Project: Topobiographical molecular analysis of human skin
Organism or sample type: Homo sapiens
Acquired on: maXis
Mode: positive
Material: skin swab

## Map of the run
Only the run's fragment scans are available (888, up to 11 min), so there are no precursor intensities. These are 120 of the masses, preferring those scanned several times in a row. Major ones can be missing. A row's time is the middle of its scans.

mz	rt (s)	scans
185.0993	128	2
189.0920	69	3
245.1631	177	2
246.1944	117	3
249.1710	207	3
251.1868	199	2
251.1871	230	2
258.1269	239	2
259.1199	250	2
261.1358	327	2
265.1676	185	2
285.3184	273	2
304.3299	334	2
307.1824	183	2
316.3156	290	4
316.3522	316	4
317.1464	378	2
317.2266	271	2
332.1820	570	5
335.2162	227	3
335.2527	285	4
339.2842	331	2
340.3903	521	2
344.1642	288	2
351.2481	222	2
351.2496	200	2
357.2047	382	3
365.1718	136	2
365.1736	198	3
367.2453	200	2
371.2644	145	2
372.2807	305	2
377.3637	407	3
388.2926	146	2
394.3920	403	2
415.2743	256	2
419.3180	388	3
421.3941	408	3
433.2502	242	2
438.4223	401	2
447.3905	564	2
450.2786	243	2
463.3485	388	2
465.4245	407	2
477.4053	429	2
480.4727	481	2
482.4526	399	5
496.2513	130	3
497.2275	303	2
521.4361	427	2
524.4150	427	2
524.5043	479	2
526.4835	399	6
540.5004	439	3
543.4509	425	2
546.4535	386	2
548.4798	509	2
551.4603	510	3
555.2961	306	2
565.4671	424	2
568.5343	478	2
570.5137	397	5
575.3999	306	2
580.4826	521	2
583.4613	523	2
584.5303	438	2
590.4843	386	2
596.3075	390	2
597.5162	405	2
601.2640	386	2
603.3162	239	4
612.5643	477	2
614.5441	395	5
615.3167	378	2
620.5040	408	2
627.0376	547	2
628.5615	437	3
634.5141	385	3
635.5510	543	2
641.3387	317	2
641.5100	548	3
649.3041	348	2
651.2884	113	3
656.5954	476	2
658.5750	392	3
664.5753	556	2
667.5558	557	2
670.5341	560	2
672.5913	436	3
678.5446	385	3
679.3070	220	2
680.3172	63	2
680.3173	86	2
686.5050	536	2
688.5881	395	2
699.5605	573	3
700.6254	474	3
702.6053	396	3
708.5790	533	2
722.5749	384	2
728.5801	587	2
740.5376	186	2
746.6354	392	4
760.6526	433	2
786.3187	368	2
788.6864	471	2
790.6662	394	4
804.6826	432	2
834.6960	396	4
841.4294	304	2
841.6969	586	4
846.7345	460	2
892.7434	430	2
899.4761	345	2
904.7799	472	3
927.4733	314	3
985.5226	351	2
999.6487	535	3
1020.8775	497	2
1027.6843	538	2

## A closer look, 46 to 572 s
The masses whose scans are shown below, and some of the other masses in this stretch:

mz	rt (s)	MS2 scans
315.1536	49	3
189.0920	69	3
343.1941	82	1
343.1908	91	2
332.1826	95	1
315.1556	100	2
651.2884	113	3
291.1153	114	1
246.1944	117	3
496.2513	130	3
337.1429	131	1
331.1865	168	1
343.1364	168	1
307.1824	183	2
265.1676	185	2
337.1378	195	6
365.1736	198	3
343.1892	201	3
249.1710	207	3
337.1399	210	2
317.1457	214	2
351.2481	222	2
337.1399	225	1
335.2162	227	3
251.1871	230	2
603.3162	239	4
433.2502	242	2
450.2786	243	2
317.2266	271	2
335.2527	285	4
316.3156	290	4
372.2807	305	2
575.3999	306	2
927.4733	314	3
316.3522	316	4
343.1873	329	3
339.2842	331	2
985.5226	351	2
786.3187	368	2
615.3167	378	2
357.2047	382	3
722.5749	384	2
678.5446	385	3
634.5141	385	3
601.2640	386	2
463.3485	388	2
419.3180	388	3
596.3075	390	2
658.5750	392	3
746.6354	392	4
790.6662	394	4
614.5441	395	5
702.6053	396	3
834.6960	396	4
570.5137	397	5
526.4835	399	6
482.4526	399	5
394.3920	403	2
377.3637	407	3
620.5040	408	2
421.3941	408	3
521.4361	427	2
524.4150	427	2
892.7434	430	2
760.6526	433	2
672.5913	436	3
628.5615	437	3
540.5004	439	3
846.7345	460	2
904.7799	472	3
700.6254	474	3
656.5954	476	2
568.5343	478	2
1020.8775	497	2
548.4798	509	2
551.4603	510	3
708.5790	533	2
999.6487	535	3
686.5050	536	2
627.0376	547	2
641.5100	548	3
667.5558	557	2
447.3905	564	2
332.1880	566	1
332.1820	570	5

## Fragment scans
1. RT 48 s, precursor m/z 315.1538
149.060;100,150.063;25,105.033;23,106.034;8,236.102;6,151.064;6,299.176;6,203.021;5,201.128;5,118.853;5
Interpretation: Tentative composition C17H24NaO4+. (p = 0.54).
Candidates for C17H24O4 [M+Na]+, with the chance of each:
  2-octanoyloxyethyl benzoate, CCCCCCCC(=O)OCCOC(=O)c1ccccc1, p=0.19
  2-(2-ethylhexanoyloxy)ethyl benzoate, CCCCC(CC)C(=O)OCCOC(=O)c1ccccc1, p=0.05
  other, p=0.76
Peak assignments:
  105.033 C7H5O+
  149.060 C9H9O2+ (C8H15NaO2 lost)
  201.128 C14H17O+ (C3H7NaO3 lost)

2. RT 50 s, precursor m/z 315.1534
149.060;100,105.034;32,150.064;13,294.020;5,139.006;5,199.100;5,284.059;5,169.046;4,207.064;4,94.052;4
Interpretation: Tentative composition C17H24NaO4+. (p = 0.54).
Candidates for C17H24O4 [M+Na]+, with the chance of each:
  2-octanoyloxyethyl benzoate, CCCCCCCC(=O)OCCOC(=O)c1ccccc1, p=0.19
  2-(2-ethylhexanoyloxy)ethyl benzoate, CCCCC(CC)C(=O)OCCOC(=O)c1ccccc1, p=0.05
  other, p=0.76
Peak assignments:
  105.034 C7H5O+
  149.060 C9H9O2+ (C8H15NaO2 lost)
  169.046 C6H10NaO4+ (C11H14 lost)

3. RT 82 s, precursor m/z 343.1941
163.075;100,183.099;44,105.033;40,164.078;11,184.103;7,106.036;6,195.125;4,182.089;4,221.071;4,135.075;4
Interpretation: Tentative composition C21H27O4+. (p = 0.88).
Peak assignments:
  105.033 C7H5O+
  163.075 C10H11O2+ (C11H16O2 lost)
  183.099 C10H15O3+ (C11H12O lost)

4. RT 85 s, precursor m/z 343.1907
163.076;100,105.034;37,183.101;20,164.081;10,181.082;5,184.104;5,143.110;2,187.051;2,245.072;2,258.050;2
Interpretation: Tentative composition C21H27O4+. (p = 0.88).
Peak assignments:
  105.034 C7H5O+
  163.076 C10H11O2+ (C11H16O2 lost)
  183.101 C10H15O3+ (C11H12O lost)

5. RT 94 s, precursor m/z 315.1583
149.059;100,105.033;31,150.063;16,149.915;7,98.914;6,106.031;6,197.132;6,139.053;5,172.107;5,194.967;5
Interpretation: Tentative composition C19H23O4+. (p = 0.58).
Peak assignments:
  105.033 C7H5O+
  139.053 C11H7+ (C8H16O4 lost)
  149.059 C9H9O2+ (C10H14O2 lost)
  197.132 C15H17+ (C4H6O4 lost)

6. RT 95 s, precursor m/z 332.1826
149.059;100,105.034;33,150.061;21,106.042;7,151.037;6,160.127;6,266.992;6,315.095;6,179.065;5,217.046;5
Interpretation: Tentative composition C19H26NO4+. A better scan would help confirm this. (p = 0.72).
Peak assignments:
  105.034 C7H5O+
  149.059 C9H9O2+ (C10H17NO2 lost)
  151.037 C8H7O3+ (C11H19NO lost)

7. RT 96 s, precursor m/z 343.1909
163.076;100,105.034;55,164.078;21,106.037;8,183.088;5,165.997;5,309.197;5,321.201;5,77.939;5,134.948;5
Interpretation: Tentative composition C21H27O4+. A better scan would help confirm this. (p = 0.76).
Peak assignments:
  105.034 C7H5O+
  163.076 C10H11O2+ (C11H16O2 lost)

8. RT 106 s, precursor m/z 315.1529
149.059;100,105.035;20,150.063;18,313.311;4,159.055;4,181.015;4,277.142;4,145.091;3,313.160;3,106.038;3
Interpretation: Tentative composition C17H24NaO4+. (p = 0.54).
Candidates for C17H24O4 [M+Na]+, with the chance of each:
  2-octanoyloxyethyl benzoate, CCCCCCCC(=O)OCCOC(=O)c1ccccc1, p=0.19
  2-(2-ethylhexanoyloxy)ethyl benzoate, CCCCC(CC)C(=O)OCCOC(=O)c1ccccc1, p=0.05
  other, p=0.76
Peak assignments:
  105.035 C7H5O+
  149.059 C9H9O2+ (C8H15NaO2 lost)

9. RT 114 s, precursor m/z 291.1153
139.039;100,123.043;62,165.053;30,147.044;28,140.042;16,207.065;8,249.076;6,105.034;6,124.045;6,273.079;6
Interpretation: Tentative composition C11H19N2O7+. This spectrum alone may not be enough to confirm it. (p = 0.59).
Candidates for C11H18N2O7 [M+H]+, with the chance of each:
  COC(=O)CCC(NC(=O)CCC(N)C(=O)O)C(=O)O (in silico), p=0.08
  NC(=O)CCC(NC(CCCC(=O)O)C(=O)O)C(=O)O, p=0.04
  other, p=0.88
Peak assignments:
  105.034 C7H5O+
  123.043 C7H7O2+ (C4H12N2O5 lost)
  139.039 C7H7O3+ (C4H12N2O4 lost)
  147.044 C9H7O2+
  165.053 C9H9O3+

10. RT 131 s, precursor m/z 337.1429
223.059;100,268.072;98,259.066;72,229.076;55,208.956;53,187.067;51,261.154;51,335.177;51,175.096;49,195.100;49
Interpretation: Tentative composition C19H22NaO4+. This ion alone may not settle the call.

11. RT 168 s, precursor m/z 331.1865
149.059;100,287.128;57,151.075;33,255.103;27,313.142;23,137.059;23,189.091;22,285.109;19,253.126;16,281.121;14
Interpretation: Tentative composition C20H27O4+. A better scan would help confirm this. (p = 0.73).
Peak assignments:
  137.059 C8H9O2+ (C12H18O2 lost)
  149.059 C9H9O2+ (C11H18O2 lost)
  151.075 C9H11O2+ (C11H16O2 lost)
  189.091 C12H13O2+ (C8H14O2 lost)
  287.128 C17H19O4+ (C3H8 lost)

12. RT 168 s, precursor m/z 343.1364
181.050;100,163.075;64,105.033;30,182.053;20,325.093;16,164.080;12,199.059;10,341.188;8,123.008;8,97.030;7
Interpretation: Tentative composition C17H19N4O4+. A better scan would help confirm this. (p = 0.58).
Peak assignments:
  97.030 C5H5O2+
  105.033 C7H5O+
  163.075 C10H11O2+ (C7H8N4O2 lost)
  199.059 C10H7N4O+ (C7H12O3 lost)

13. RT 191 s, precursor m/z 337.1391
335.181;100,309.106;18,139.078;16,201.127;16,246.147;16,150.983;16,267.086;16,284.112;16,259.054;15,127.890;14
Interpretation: Tentative composition C19H22NaO4+. This ion alone may not settle the call.

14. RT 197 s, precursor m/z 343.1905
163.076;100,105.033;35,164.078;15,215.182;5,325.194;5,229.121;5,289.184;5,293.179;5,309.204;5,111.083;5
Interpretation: Tentative composition C21H27O4+. (p = 0.57).
Peak assignments:
  105.033 C7H5O+
  163.076 C10H11O2+ (C11H16O2 lost)
  229.121 C15H17O2+ (C6H10O2 lost)

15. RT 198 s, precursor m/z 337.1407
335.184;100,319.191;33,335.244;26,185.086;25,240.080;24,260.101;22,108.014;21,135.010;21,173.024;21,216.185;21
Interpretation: Tentative composition C19H22NaO4+. This ion alone may not settle the call.

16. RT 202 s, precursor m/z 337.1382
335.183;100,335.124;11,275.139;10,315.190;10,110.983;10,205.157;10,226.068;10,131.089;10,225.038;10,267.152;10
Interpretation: Tentative composition C19H22NaO4+. This ion alone may not settle the call.

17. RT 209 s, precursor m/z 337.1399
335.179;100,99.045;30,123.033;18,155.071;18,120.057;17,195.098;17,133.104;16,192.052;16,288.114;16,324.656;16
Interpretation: Tentative composition C19H22NaO4+. This ion alone may not settle the call.

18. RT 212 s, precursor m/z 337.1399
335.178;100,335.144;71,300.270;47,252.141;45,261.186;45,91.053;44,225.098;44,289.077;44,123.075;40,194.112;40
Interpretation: Tentative composition C19H22NaO4+. This ion alone may not settle the call.

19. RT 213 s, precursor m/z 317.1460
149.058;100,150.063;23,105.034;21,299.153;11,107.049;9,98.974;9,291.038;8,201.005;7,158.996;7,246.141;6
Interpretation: Tentative composition C17H21N2O4+. A better scan would help confirm this. (p = 0.71).
Peak assignments:
  105.034 C7H5O+
  107.049 C7H7O+
  149.058 C9H9O2+ (C8H12N2O2 lost)

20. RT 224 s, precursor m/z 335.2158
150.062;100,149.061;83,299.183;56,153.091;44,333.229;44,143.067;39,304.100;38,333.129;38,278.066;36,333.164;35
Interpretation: Tentative composition C18H32NaO4+. This ion alone may not settle the call.

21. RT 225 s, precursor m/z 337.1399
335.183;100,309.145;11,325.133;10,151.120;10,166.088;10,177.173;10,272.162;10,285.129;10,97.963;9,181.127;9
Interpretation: Ion formula C19H22NaO4+; adduct and structure open. This ion alone may not settle the call.

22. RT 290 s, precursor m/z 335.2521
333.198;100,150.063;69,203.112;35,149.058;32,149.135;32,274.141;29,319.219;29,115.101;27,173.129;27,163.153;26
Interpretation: Tentative composition C19H36NaO3+. This ion alone may not settle the call.

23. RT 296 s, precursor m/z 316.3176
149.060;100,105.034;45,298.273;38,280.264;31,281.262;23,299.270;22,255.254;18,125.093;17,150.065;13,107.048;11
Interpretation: Tentative composition C19H42NO2+. A better scan would help confirm this.

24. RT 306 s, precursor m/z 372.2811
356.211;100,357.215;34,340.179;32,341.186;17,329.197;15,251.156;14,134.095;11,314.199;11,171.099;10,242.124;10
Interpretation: Tentative composition C19H38N3O4+. A better scan would help confirm this. Much of the strong signal is not assigned to this ion.

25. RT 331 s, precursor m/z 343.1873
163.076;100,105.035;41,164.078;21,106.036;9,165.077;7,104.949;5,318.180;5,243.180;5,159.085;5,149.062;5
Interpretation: Tentative composition C21H27O4+. A better scan would help confirm this. (p = 0.64).
Peak assignments:
  105.035 C7H5O+
  163.076 C10H11O2+ (C11H16O2 lost)

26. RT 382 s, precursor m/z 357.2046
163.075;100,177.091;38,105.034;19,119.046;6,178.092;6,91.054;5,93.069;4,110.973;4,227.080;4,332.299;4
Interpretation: Likely formula C22H28O4 ([M+H]+, ion C22H29O4+). (p = 0.74).
Peak assignments:
  91.054 C7H7+
  105.034 C7H5O+
  163.075 C10H11O2+ (C12H18O2 lost)
  177.091 C11H13O2+ (C11H16O2 lost)

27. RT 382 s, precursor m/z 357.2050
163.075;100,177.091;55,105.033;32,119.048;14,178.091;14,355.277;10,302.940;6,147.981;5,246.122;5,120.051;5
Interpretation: Likely formula C22H28O4 ([M+H]+, ion C22H29O4+). (p = 0.74).
Peak assignments:
  105.033 C7H5O+
  119.048 C8H7O+
  163.075 C10H11O2+ (C12H18O2 lost)
  177.091 C11H13O2+ (C11H16O2 lost)

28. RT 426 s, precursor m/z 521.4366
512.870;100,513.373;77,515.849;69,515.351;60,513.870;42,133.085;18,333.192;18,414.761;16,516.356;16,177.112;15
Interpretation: Tentative composition C29H61O7+.

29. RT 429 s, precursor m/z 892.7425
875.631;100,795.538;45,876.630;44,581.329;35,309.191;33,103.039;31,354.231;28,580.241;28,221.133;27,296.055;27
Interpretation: Tentative composition C57H98NO6+.

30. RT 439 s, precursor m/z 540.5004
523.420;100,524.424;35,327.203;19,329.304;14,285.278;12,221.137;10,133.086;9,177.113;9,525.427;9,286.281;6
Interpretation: Tentative composition C33H66NO4+. Much of the strong signal is not assigned to this ion.

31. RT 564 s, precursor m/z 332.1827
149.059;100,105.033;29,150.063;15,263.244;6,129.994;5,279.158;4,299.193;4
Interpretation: Tentative composition C19H26NO4+. A better scan would help confirm this. (p = 0.68).
Peak assignments:
  105.033 C7H5O+
  149.059 C9H9O2+ (C10H17NO2 lost)

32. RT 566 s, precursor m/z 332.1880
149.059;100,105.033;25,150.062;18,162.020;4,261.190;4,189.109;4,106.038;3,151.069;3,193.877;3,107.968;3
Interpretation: Tentative composition C19H26NO4+. A better scan would help confirm this. (p = 0.60).
Peak assignments:
  105.033 C7H5O+
  149.059 C9H9O2+ (C10H17NO2 lost)

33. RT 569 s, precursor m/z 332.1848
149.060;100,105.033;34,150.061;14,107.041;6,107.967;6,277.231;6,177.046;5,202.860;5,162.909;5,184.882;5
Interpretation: Tentative composition C19H26NO4+. A better scan would help confirm this. (p = 0.72).
Peak assignments:
  105.033 C7H5O+
  149.060 C9H9O2+ (C10H17NO2 lost)

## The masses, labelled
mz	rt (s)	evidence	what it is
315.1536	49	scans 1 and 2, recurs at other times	tentatively C17H24NaO4+ (perhaps background, or a peak's tail)
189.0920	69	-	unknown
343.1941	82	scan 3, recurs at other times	tentatively C21H27O4+ (perhaps background, or a peak's tail)
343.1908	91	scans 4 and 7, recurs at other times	tentatively C21H27O4+ (perhaps background, or a peak's tail)
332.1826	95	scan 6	tentatively C19H26NO4+
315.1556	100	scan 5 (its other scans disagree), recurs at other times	tentatively C19H23O4+ (perhaps background, or a peak's tail)
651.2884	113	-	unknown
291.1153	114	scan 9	tentatively C11H19N2O7+
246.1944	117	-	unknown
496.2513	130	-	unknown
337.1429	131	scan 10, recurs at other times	tentatively C19H22NaO4+ (perhaps background, or a peak's tail)
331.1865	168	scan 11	tentatively C20H27O4+
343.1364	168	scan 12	tentatively C17H19N4O4+
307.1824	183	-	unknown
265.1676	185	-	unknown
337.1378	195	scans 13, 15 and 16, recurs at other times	tentatively C19H22NaO4+ (perhaps background, or a peak's tail)
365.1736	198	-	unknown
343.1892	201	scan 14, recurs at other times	tentatively C21H27O4+ (perhaps background, or a peak's tail)
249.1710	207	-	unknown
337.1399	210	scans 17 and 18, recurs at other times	tentatively C19H22NaO4+ (perhaps background, or a peak's tail)
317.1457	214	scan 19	tentatively C17H21N2O4+
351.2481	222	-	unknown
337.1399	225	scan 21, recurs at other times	probably C19H22NaO4+ (perhaps background, or a peak's tail)
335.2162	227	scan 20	tentatively C18H32NaO4+
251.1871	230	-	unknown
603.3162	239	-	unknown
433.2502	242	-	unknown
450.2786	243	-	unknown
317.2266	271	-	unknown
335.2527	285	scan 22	tentatively C19H36NaO3+
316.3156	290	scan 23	tentatively C19H42NO2+
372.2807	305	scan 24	tentatively C19H38N3O4+ (the spectrum may be mixed)
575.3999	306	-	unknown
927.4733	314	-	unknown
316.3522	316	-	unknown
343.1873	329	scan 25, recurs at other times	tentatively C21H27O4+ (perhaps background, or a peak's tail)
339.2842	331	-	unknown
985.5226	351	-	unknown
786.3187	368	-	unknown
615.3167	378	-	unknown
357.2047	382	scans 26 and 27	probably C22H28O4 [M+H]+
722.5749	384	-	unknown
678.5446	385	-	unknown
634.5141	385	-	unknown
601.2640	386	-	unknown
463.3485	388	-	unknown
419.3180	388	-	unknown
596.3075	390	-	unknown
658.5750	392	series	probably an ethoxylated polymer, one of a series with steps of C2H4O
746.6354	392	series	probably an ethoxylated polymer, one of a series with steps of C2H4O
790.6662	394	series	probably an ethoxylated polymer, one of a series with steps of C2H4O
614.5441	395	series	probably an ethoxylated polymer, one of a series with steps of C2H4O
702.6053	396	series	probably an ethoxylated polymer, one of a series with steps of C2H4O
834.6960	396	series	probably an ethoxylated polymer, one of a series with steps of C2H4O
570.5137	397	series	probably an ethoxylated polymer, one of a series with steps of C2H4O
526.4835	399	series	probably an ethoxylated polymer, one of a series with steps of C2H4O
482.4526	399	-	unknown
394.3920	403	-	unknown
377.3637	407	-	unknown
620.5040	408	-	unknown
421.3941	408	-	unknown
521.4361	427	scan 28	tentatively C29H61O7+, in a PEG-type series, so probably a contaminant
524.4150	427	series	probably an ethoxylated polymer, one of a series with steps of C2H4O
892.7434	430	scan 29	tentatively C57H98NO6+, in a PEG-type series, so probably a contaminant
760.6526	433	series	probably an ethoxylated polymer, one of a series with steps of C2H4O
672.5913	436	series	probably an ethoxylated polymer, one of a series with steps of C2H4O
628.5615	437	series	probably an ethoxylated polymer, one of a series with steps of C2H4O
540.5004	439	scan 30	tentatively C33H66NO4+ (the spectrum may be mixed)
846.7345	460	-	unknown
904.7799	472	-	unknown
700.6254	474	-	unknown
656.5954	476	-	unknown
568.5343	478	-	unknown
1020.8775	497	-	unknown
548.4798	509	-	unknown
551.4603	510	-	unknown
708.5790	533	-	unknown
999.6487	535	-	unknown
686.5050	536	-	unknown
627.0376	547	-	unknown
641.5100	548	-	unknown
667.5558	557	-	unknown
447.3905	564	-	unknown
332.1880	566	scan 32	tentatively C19H26NO4+
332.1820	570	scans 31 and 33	tentatively C19H26NO4+